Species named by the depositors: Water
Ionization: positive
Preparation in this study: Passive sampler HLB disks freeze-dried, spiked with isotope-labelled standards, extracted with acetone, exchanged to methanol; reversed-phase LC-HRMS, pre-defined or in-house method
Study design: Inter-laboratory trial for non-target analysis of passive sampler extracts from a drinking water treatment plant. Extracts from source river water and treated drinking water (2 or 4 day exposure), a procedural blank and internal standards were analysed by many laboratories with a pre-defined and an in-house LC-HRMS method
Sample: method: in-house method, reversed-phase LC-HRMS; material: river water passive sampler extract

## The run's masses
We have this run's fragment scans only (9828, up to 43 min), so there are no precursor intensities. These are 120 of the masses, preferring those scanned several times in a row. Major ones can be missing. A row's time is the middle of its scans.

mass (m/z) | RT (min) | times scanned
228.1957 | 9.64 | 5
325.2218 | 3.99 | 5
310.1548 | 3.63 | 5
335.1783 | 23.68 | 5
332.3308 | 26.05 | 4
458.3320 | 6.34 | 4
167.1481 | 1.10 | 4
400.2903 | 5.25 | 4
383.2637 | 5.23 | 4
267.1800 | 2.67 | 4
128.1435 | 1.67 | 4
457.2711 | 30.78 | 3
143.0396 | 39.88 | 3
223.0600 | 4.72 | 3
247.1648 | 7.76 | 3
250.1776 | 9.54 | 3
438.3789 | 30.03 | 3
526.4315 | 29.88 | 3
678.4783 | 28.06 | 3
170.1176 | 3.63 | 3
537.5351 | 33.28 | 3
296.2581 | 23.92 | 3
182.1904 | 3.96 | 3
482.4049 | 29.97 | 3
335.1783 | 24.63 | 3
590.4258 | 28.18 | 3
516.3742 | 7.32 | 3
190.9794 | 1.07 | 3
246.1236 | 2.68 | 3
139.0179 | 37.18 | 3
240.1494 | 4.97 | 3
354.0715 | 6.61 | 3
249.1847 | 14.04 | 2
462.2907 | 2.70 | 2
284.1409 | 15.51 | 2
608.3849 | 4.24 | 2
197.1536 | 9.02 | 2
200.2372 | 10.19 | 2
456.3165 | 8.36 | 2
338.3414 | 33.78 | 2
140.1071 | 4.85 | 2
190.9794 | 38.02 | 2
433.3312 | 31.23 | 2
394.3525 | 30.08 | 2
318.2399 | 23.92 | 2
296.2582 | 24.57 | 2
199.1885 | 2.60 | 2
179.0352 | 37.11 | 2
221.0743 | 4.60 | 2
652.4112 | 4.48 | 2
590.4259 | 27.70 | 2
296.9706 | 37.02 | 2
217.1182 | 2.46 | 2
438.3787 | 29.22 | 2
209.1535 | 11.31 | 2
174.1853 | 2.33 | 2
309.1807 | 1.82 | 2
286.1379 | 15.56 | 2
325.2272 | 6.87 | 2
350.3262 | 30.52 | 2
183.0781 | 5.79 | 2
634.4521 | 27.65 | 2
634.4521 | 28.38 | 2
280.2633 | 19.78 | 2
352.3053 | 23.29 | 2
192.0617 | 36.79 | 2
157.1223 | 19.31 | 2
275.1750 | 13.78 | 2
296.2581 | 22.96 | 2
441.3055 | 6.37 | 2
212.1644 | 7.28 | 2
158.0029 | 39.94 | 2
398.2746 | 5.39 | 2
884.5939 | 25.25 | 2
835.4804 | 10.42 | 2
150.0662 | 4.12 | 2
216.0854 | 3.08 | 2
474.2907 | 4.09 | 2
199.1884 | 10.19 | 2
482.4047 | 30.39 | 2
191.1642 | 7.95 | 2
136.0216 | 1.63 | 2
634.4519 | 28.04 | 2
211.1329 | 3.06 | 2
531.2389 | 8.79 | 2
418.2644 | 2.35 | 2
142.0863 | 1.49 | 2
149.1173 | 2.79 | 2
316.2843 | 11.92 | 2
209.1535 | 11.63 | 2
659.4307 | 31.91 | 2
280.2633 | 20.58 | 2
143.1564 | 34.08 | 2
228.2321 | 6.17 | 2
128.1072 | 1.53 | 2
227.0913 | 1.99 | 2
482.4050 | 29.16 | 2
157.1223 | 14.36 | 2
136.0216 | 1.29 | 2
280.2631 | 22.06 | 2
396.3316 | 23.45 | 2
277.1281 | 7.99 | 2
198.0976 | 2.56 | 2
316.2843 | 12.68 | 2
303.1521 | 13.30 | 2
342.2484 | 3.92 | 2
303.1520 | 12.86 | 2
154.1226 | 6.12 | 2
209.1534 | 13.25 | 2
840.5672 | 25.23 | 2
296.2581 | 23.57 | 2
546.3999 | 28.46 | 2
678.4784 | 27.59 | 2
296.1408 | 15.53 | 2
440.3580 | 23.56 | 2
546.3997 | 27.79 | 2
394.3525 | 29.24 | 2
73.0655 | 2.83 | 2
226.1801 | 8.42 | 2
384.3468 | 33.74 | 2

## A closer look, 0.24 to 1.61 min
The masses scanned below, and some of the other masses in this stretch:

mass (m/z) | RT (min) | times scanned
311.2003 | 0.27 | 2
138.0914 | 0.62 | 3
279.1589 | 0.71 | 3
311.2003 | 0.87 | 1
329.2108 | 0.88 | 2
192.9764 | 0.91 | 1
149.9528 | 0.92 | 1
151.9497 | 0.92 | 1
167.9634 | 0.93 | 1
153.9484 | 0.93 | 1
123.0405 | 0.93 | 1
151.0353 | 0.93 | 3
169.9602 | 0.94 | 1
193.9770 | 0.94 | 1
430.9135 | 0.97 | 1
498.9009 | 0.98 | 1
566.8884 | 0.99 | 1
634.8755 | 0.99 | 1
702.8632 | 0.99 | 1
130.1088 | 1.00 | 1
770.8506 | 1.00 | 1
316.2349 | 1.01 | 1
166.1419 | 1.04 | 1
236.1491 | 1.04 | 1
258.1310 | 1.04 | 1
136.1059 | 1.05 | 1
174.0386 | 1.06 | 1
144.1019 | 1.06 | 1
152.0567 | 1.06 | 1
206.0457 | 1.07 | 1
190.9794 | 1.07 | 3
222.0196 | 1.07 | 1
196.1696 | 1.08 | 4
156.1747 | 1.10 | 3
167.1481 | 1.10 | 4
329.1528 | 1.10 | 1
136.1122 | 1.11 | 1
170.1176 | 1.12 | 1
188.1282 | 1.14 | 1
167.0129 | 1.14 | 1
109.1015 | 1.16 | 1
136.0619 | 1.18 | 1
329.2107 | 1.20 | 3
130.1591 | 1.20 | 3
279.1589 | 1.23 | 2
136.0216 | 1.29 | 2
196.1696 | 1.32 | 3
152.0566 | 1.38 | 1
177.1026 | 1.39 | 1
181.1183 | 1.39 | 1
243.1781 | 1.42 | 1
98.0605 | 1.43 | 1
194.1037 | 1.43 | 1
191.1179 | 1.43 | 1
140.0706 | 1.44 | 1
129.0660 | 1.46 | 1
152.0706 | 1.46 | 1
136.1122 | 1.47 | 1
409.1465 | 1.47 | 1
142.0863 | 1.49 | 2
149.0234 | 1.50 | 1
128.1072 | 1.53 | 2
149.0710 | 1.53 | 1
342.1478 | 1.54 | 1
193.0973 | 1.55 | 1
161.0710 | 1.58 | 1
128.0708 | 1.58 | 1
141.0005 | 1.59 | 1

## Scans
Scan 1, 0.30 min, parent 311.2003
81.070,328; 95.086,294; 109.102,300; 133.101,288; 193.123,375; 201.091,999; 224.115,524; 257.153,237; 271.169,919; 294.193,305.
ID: Composition C21H27O2+; not identified further. Confidence 0.93.
Peak assignments: 81.070 = C6H9+; 95.086 = C7H11+; 109.102 = C8H13+; 133.101 = C10H13+; 193.123 = C12H17O2+; 201.091 = C13H13O2+; 257.153 = C17H21O2+ (C4H6 lost); 271.169 = C18H23O2+ (C3H4 lost)

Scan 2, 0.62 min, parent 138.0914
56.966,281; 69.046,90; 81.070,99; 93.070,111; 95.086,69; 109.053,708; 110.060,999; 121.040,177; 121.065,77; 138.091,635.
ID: Ion C8H12NO+, likely [M+H]+ of C8H11NO; structure open. Confidence 0.93.
Ranked candidates for C8H11NO [M+H]+: 4-(ethylamino)phenol, CCNc1ccc(O)cc1 (0.10); not listed (0.90)
Peak assignments: 81.070 = C6H9+ (C2H3NO lost); 93.070 = C7H9+ (CH3NO lost); 95.086 = C7H11+ (HNCO lost); 109.053 = C6H7NO+•; 110.060 = C6H8NO+ (C2H4 lost); 121.065 = C8H9O+ (NH3 lost); 138.091 = C8H12NO+ (precursor)

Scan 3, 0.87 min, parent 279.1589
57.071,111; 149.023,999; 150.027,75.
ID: Ion C16H23O4+, likely [M+H]+ of C16H22O4; structure open. Confidence 1.00.
Peak assignments: 57.071 = C4H9+; 149.023 = C8H5O3+

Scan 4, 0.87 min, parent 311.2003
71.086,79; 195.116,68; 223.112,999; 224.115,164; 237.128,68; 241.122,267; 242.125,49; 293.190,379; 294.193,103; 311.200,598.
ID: Composition C21H27O2+; not identified further. Confidence 1.00. Class: Benzopyrans.
Peak assignments: 71.086 = C5H11+; 195.116 = C15H15+; 223.112 = C16H15O+ (C5H12O lost); 237.128 = C17H17O+ (C4H10O lost); 241.122 = C16H17O2+ (C5H10 lost); 293.190 = C21H25O+ (H2O lost); 311.200 = C21H27O2+ (precursor)

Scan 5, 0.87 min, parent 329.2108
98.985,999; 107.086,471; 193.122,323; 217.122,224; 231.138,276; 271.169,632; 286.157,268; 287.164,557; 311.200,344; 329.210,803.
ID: Ion C21H29O3+, likely [M+H]+ of C21H28O3; structure open. Confidence 0.83. Class: Benzopyrans.
Ranked candidates for C21H28O3 [M+H]+: CCCCCc1cc(O)c2c(c1)OC(C)(C)C1=C2C(=O)C(C)CC1 (0.08); CCCCCc1cc(O)c2c(c1)OC(C)(C)C1=C2CC(C)CC1=O (0.08); not listed (0.84)
Peak assignments: 107.086 = C8H11+; 193.122 = C12H17O2+; 217.122 = C14H17O2+; 231.138 = C15H19O2+ (C6H10O lost); 271.169 = C18H23O2+ (C3H6O lost); 286.157 = C18H22O3+•; 287.164 = C18H23O3+ (C3H6 lost); 311.200 = C21H27O2+ (H2O lost); 329.210 = C21H29O3+ (precursor)

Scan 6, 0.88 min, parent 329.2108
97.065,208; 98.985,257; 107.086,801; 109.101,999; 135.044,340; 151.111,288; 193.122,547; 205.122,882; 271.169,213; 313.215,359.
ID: Ion C21H29O3+, likely [M+H]+ of C21H28O3; structure open. Confidence 0.75.
Peak assignments: 97.065 = C6H9O+; 107.086 = C8H11+; 109.101 = C8H13+; 135.044 = C8H7O2+; 151.111 = C10H15O+; 193.122 = C12H17O2+; 205.122 = C13H17O2+; 271.169 = C18H23O2+ (C3H6O lost)

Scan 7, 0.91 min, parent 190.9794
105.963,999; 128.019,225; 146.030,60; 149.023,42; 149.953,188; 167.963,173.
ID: Reads as inorganic or metal-containing ion. Confidence 0.80.

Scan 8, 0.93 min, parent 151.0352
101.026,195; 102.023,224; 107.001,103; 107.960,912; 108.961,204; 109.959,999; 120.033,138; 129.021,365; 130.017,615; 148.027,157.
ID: Reads as magnesium adduct ion (MgC5H7N2O2+). This scan alone may not settle the call. Confidence 0.77.

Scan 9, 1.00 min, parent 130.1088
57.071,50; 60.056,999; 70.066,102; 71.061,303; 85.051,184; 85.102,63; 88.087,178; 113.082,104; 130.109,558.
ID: Ion C4H12N5+, likely [M+H]+ of C4H11N5; structure open. Confidence 0.98. Class: Organonitrogen compounds.
Peak assignments: 71.061 = C3H7N2+ (CH5N3 lost); 88.087 = C3H10N3+ (CH2N2 lost); 113.082 = C4H9N4+ (NH3 lost); 130.109 = C4H12N5+ (precursor)

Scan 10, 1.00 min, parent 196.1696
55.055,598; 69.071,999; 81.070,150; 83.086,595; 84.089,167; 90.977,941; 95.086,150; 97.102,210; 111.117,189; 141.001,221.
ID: Composition C12H22NO+; not identified further. Confidence 0.95.
Peak assignments: 55.055 = C4H7+; 69.071 = C5H9+; 81.070 = C6H9+; 83.086 = C6H11+; 95.086 = C7H11+; 97.102 = C7H13+ (C5H9NO lost); 111.117 = C8H15+ (C4H7NO lost)

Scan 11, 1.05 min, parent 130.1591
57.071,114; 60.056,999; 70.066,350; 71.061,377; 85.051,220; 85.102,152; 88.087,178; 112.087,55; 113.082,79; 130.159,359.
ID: Tentative composition C8H20N+. This scan alone may not settle the call. Much of the strong signal is not assigned to this ion.

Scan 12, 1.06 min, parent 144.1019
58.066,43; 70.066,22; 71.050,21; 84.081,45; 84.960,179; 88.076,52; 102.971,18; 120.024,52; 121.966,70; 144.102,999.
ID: Tentative composition C7H14NO2+. This spectrum alone may not be enough to confirm it.

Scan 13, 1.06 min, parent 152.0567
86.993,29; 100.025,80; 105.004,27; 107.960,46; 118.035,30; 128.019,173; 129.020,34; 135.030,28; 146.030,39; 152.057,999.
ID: Tentative composition C5H6N5O+. This scan alone may not settle the call.

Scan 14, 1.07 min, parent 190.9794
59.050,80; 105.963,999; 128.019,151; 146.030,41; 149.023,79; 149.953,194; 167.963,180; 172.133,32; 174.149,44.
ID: Reads as inorganic or metal-containing ion. Confidence 0.80.

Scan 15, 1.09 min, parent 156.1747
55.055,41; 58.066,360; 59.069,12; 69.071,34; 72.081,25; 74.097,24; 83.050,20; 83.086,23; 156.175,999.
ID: Composition C10H22N+; not identified further. This scan alone may not settle the call. Confidence 0.96.
Peak assignments: 55.055 = C4H7+; 58.066 = C3H8N+ (C7H14 lost); 69.071 = C5H9+ (C5H13N lost); 72.081 = C4H10N+ (C6H12 lost); 74.097 = C4H12N+ (C6H10 lost); 83.086 = C6H11+ (C4H11N lost); 156.175 = C10H22N+ (precursor)

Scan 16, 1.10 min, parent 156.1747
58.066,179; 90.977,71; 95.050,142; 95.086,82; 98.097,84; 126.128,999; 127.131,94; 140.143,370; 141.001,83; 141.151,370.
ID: Composition C10H22N+; not identified further. This scan alone may not settle the call. Confidence 0.96.
Peak assignments: 58.066 = C3H8N+ (C7H14 lost); 98.097 = C6H12N+ (C4H10 lost); 126.128 = C8H16N+ (C2H6 lost); 140.143 = C9H18N+ (CH4 lost)

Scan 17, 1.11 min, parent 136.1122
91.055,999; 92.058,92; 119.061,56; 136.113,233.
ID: Composition C9H14N+; not identified further. Confidence 1.00.
Peak assignments: 91.055 = C7H7+ (C2H7N lost); 136.113 = C9H14N+ (precursor)

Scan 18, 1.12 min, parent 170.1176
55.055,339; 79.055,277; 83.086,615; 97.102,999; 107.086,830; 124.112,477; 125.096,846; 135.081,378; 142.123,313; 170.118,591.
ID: Level 3: related to the [M+H-H2O]+ ion of Azelaic acid, O=C(O)CCCCCCCC(=O)O, with +HN -O (-0.9840 Da). (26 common, 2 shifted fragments) Ion formula C9H16NO2+. The scaffold is a hypothesis.
Peak assignments: 55.055 = C4H7+; 79.055 = C6H7+ (C3H9NO2 lost); 83.086 = C6H11+ (C3H5NO2 lost); 97.102 = C7H13+ (C2H3NO2 lost); 107.086 = C8H11+ (CH5NO2 lost); 124.112 = C8H14N+ (CH2O2 lost); 125.096 = C8H13O+ (CH3NO lost); 135.081 = C9H11O+ (H2O + NH3 lost); 170.118 = C9H16NO2+ (precursor)

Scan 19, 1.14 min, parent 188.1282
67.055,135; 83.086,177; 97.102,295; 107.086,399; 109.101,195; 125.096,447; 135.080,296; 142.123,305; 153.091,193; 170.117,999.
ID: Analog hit: Azelaic acid | O=C(O)CCCCCCCC(=O)O | [M+H]+ | delta -0.9840 | +HN -O. 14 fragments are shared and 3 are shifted. So [M+H]+ of C9H17NO3. The formula is firmer than the structure.
Peak assignments: 67.055 = C5H7+; 83.086 = C6H11+; 97.102 = C7H13+ (C2H5NO3 lost); 107.086 = C8H11+; 109.101 = C8H13+ (CH5NO3 lost); 125.096 = C8H13O+ (CH5NO2 lost); 135.080 = C9H11O+ (2 H2O + NH3 lost); 142.123 = C8H16NO+ (CH2O2 lost); 153.091 = C9H13O2+ (H2O + NH3 lost); 170.117 = C9H16NO2+ (H2O lost)

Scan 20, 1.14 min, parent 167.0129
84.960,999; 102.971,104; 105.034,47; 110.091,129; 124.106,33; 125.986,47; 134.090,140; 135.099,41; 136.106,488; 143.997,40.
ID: Reads as inorganic or metal-containing ion. This scan alone may not settle the call. Confidence 0.78.

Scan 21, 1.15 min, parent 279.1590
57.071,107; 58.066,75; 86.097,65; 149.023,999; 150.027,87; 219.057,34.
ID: [M+H]+ of C16H22O4; a weak lead is Dibutyl phthalate, CCCCOC(=O)c1ccccc1C(=O)OCCCC or something close to it. Confidence 0.67. Class: Benzene and substituted derivatives.
Peak assignments: 57.071 = C4H9+; 149.023 = C8H5O3+

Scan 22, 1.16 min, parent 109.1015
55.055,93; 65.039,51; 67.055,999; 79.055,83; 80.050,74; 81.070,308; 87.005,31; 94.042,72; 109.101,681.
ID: Mass differences fit C2H4 to 81.070, C3H6 to 67.055. No formula scored well. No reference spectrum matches.

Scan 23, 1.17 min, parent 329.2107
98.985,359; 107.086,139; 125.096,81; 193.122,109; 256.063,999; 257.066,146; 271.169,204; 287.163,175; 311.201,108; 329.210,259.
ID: Ion C21H29O3+, likely [M+H]+ of C21H28O3; structure open. Much of the strong signal is not assigned to this ion.

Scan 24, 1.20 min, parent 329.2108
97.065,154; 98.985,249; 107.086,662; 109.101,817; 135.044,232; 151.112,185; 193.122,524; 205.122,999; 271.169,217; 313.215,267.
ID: Ion C21H29O3+, likely [M+H]+ of C21H28O3; structure open. Confidence 0.75.
Peak assignments: 97.065 = C6H9O+; 107.086 = C8H11+; 109.101 = C8H13+; 135.044 = C8H7O2+; 151.112 = C10H15O+; 193.122 = C12H17O2+; 205.122 = C13H17O2+; 271.169 = C18H23O2+ (C3H6O lost)

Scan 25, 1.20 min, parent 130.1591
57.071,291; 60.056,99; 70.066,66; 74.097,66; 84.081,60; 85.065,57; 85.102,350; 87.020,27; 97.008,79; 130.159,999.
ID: Composition C8H20N+; not identified further. Confidence 0.98. Class: Organonitrogen compounds. This scan alone may not settle the call.
Peak assignments: 57.071 = C4H9+ (C4H11N lost); 74.097 = C4H12N+ (C4H8 lost); 85.102 = C6H13+ (C2H7N lost); 130.159 = C8H20N+ (precursor)

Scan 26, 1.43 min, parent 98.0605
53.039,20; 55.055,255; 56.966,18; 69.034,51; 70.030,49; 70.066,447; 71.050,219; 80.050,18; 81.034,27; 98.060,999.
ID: Mass differences fit HCN to 71.050, CO to 70.066, C2H4 to 70.030, HNCO to 55.055. No formula scored well. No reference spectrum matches.

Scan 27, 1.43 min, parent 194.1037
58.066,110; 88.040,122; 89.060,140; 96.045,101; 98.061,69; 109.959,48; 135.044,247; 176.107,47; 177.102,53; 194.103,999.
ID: Tentative composition C8H12N5O+. This spectrum alone may not be enough to confirm it.

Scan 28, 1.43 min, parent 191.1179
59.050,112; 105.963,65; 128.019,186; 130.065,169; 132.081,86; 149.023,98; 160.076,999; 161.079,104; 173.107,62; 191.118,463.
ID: Ion C11H15N2O+, likely [M+H]+ of C11H14N2O; structure open. Confidence 0.95. Class: Indoles and derivatives.
Ranked candidates for C11H14N2O [M+H]+: alline, CN1CCC2(O)c3ccccc3NC12 (0.38); N-Methylserotonin, CNCCc1c[nH]c2ccc(O)cc12 (0.08); Cytisine, O=c1cccc2n1CC1CNCC2C1 (0.07); Norpsilocin, CNCCc1c[nH]c2cccc(O)c12 (0.03); not listed (0.44)
Peak assignments: 59.050 = C3H7O+; 130.065 = C9H8N+ (C2H7NO lost); 132.081 = C9H10N+ (C2H5NO lost); 160.076 = C10H10NO+ (CH5N lost); 173.107 = C11H13N2+ (H2O lost); 191.118 = C11H15N2O+ (precursor)

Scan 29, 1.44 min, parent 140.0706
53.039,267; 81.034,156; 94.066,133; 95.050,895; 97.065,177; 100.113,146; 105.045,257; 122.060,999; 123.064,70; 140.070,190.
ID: Ion C7H10NO2+, likely [M+H]+ of C7H9NO2; structure open. Confidence 0.94.
Ranked candidates for C7H9NO2 [M+H]+: 4-[amino(hydroxy)methyl]phenol, NC(O)c1ccc(O)cc1 (0.14); not listed (0.86)
Peak assignments: 53.039 = C4H5+ (C3H5NO2 lost); 81.034 = C5H5O+ (C2H5NO lost); 94.066 = C6H8N+ (CH2O2 lost); 95.050 = C6H7O+ (CH3NO lost); 97.065 = C6H9O+ (HNCO lost); 122.060 = C7H8NO+ (H2O lost); 140.070 = C7H10NO2+ (precursor)

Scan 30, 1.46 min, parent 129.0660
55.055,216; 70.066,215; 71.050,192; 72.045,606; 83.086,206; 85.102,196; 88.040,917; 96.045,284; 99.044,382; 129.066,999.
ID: Composition C5H9N2O2+; not identified further. Confidence 0.96.
Peak assignments: 55.055 = C4H7+ (CH2N2O2 lost); 70.066 = C4H8N+ (CHNO2 lost); 71.050 = C4H7O+ (CH2N2O lost); 72.045 = C3H6NO+ (C2H3NO lost); 88.040 = C3H6NO2+ (C2H3N lost); 129.066 = C5H9N2O2+ (precursor)

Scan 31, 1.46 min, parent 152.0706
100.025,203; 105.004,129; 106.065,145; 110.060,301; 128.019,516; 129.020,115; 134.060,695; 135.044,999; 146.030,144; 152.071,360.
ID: Composition C8H10NO2+; not identified further. Confidence 0.99.
Peak assignments: 106.065 = C7H8N+ (CH2O2 lost); 110.060 = C6H8NO+ (C2H2O lost); 134.060 = C8H8NO+ (H2O lost); 135.044 = C8H7O2+ (NH3 lost); 152.071 = C8H10NO2+ (precursor)

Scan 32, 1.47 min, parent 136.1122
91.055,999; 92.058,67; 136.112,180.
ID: Composition C9H14N+; not identified further. Confidence 1.00. Class: Benzene and substituted derivatives.
Peak assignments: 91.055 = C7H7+ (C2H7N lost); 136.112 = C9H14N+ (precursor)

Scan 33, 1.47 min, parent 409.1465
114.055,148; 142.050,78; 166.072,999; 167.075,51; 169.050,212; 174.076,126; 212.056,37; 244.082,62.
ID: Fragments with one fitting formula: 174.076 C7H12NO4+, 169.050 C8H9O4+, 166.072 C6H8N5O+, 142.050 C6H8NO3+, 114.055 C5H8NO2+. Formula candidates: C16H21N6O7+, score 0.23. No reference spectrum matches.

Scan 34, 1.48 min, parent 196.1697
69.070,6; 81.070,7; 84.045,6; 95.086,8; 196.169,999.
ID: Ion C12H22NO+, likely [M+H]+ of C12H21NO; structure open. Confidence 0.78.
Peak assignments: 69.070 = C5H9+; 81.070 = C6H9+; 84.045 = C4H6NO+; 95.086 = C7H11+; 196.169 = C12H22NO+ (precursor)

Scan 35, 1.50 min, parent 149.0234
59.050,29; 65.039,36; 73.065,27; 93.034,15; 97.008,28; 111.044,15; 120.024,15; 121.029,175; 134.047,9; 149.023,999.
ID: Composition C8H5O3+; not identified further. May be an in-source fragment. Confidence 1.00.
Peak assignments: 65.039 = C5H5+ (C3O3 lost); 93.034 = C6H5O+ (C2O2 lost); 121.029 = C7H5O2+ (CO lost); 149.023 = C8H5O3+ (precursor)

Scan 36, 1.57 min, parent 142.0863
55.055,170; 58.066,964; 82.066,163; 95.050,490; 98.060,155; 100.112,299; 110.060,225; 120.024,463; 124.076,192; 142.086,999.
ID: Tentative composition C7H12NO2+. Confidence 0.89.
Peak assignments: 55.055 = C4H7+ (C3H5NO2 lost); 58.066 = C3H8N+ (C4H4O2 lost); 82.066 = C5H8N+ (C2H4O2 lost); 95.050 = C6H7O+ (CH5NO lost); 98.060 = C5H8NO+ (C2H4O lost); 110.060 = C6H8NO+ (CH4O lost); 124.076 = C7H10NO+ (H2O lost); 142.086 = C7H12NO2+ (precursor)

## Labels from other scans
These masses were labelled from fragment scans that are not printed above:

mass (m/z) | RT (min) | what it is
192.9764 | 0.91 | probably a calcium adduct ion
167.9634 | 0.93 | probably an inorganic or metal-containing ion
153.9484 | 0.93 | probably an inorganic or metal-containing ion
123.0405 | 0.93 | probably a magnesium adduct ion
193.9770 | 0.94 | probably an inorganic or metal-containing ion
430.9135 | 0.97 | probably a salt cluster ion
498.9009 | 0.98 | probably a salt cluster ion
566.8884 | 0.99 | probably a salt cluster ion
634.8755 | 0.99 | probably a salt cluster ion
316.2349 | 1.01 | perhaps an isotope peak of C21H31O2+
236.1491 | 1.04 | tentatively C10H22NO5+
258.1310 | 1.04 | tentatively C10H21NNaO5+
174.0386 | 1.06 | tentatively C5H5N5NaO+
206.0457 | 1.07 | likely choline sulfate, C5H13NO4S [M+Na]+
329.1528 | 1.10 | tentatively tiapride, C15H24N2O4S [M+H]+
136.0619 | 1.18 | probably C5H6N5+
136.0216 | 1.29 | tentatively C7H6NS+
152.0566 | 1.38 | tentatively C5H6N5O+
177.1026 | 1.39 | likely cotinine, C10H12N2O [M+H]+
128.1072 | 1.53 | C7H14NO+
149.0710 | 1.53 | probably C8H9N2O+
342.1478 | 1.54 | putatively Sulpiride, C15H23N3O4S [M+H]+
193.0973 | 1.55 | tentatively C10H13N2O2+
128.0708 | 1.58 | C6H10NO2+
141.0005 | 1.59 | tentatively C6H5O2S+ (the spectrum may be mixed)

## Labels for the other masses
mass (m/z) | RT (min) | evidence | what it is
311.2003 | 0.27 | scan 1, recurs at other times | C21H27O2+ (perhaps background, or a peak's tail)
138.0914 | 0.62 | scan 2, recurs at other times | probably C8H11NO [M+H]+ (perhaps background, or a peak's tail)
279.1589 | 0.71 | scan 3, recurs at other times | probably C16H22O4 [M+H]+ (perhaps background, or a peak's tail)
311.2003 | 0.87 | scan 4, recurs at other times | C21H27O2+ (perhaps background, or a peak's tail)
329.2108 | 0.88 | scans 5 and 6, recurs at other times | probably C21H28O3 [M+H]+ (perhaps background, or a peak's tail)
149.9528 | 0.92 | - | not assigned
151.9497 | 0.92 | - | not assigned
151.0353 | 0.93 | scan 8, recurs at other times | probably a magnesium adduct ion (perhaps background, or a peak's tail)
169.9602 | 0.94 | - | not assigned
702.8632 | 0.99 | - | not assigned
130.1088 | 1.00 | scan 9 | probably C4H11N5 [M+H]+
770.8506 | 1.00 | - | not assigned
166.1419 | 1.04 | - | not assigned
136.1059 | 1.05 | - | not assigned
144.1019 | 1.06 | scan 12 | tentatively C7H14NO2+
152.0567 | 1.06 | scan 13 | tentatively C5H6N5O+
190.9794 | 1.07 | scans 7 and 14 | probably an inorganic or metal-containing ion
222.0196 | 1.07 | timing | probably [M+K]+ of the molecule that gives 206.0457 (likely choline sulfate)
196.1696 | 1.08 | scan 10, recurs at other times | C12H22NO+ (perhaps background, or a peak's tail)
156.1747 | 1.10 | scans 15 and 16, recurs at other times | probably C10H22N+ (perhaps background, or a peak's tail)
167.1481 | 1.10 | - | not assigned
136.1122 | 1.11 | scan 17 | C9H14N+
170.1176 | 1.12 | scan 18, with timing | probably [M+H-H2O]+ of the molecule that gives 188.1282 (C9H17NO3)
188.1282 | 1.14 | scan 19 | probably C9H17NO3 [M+H]+
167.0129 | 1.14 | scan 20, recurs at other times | probably an inorganic or metal-containing ion (perhaps background, or a peak's tail)
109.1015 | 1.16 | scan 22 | not assigned
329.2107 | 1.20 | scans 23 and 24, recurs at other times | probably C21H28O3 [M+H]+ (the spectrum may be mixed) (perhaps background, or a peak's tail)
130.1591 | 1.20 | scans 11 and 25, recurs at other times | tentatively C8H20N+ (the spectrum may be mixed) (perhaps background, or a peak's tail)
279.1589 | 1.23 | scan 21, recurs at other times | tentatively Dibutyl phthalate or an isomer, C16H22O4 [M+H]+, usually a lab contaminant (perhaps background, or a peak's tail)
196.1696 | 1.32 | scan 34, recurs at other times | probably C12H21NO [M+H]+ (perhaps background, or a peak's tail)
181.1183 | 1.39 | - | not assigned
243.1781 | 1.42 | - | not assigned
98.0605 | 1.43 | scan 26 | not assigned
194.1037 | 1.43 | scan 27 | tentatively C8H12N5O+
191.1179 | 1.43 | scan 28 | probably C11H14N2O [M+H]+
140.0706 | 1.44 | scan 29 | probably C7H9NO2 [M+H]+
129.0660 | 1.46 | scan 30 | C5H9N2O2+
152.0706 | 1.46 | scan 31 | C8H10NO2+
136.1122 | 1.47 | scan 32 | C9H14N+
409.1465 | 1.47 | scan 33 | not assigned
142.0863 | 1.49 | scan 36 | tentatively C7H12NO2+
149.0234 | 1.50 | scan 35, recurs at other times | C8H5O3+ (perhaps background, or a peak's tail)
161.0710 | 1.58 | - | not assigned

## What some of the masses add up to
- At 1.07 min, 2 masses probably come from one molecule, likely choline sulfate (C5H13NO4S): 206.0457 [M+Na]+ and 222.0196 [M+K]+.
- At 1.14 min, 2 masses probably come from one molecule, C9H17NO3: 188.1282 [M+H]+ and 170.1176 [M+H-H2O]+.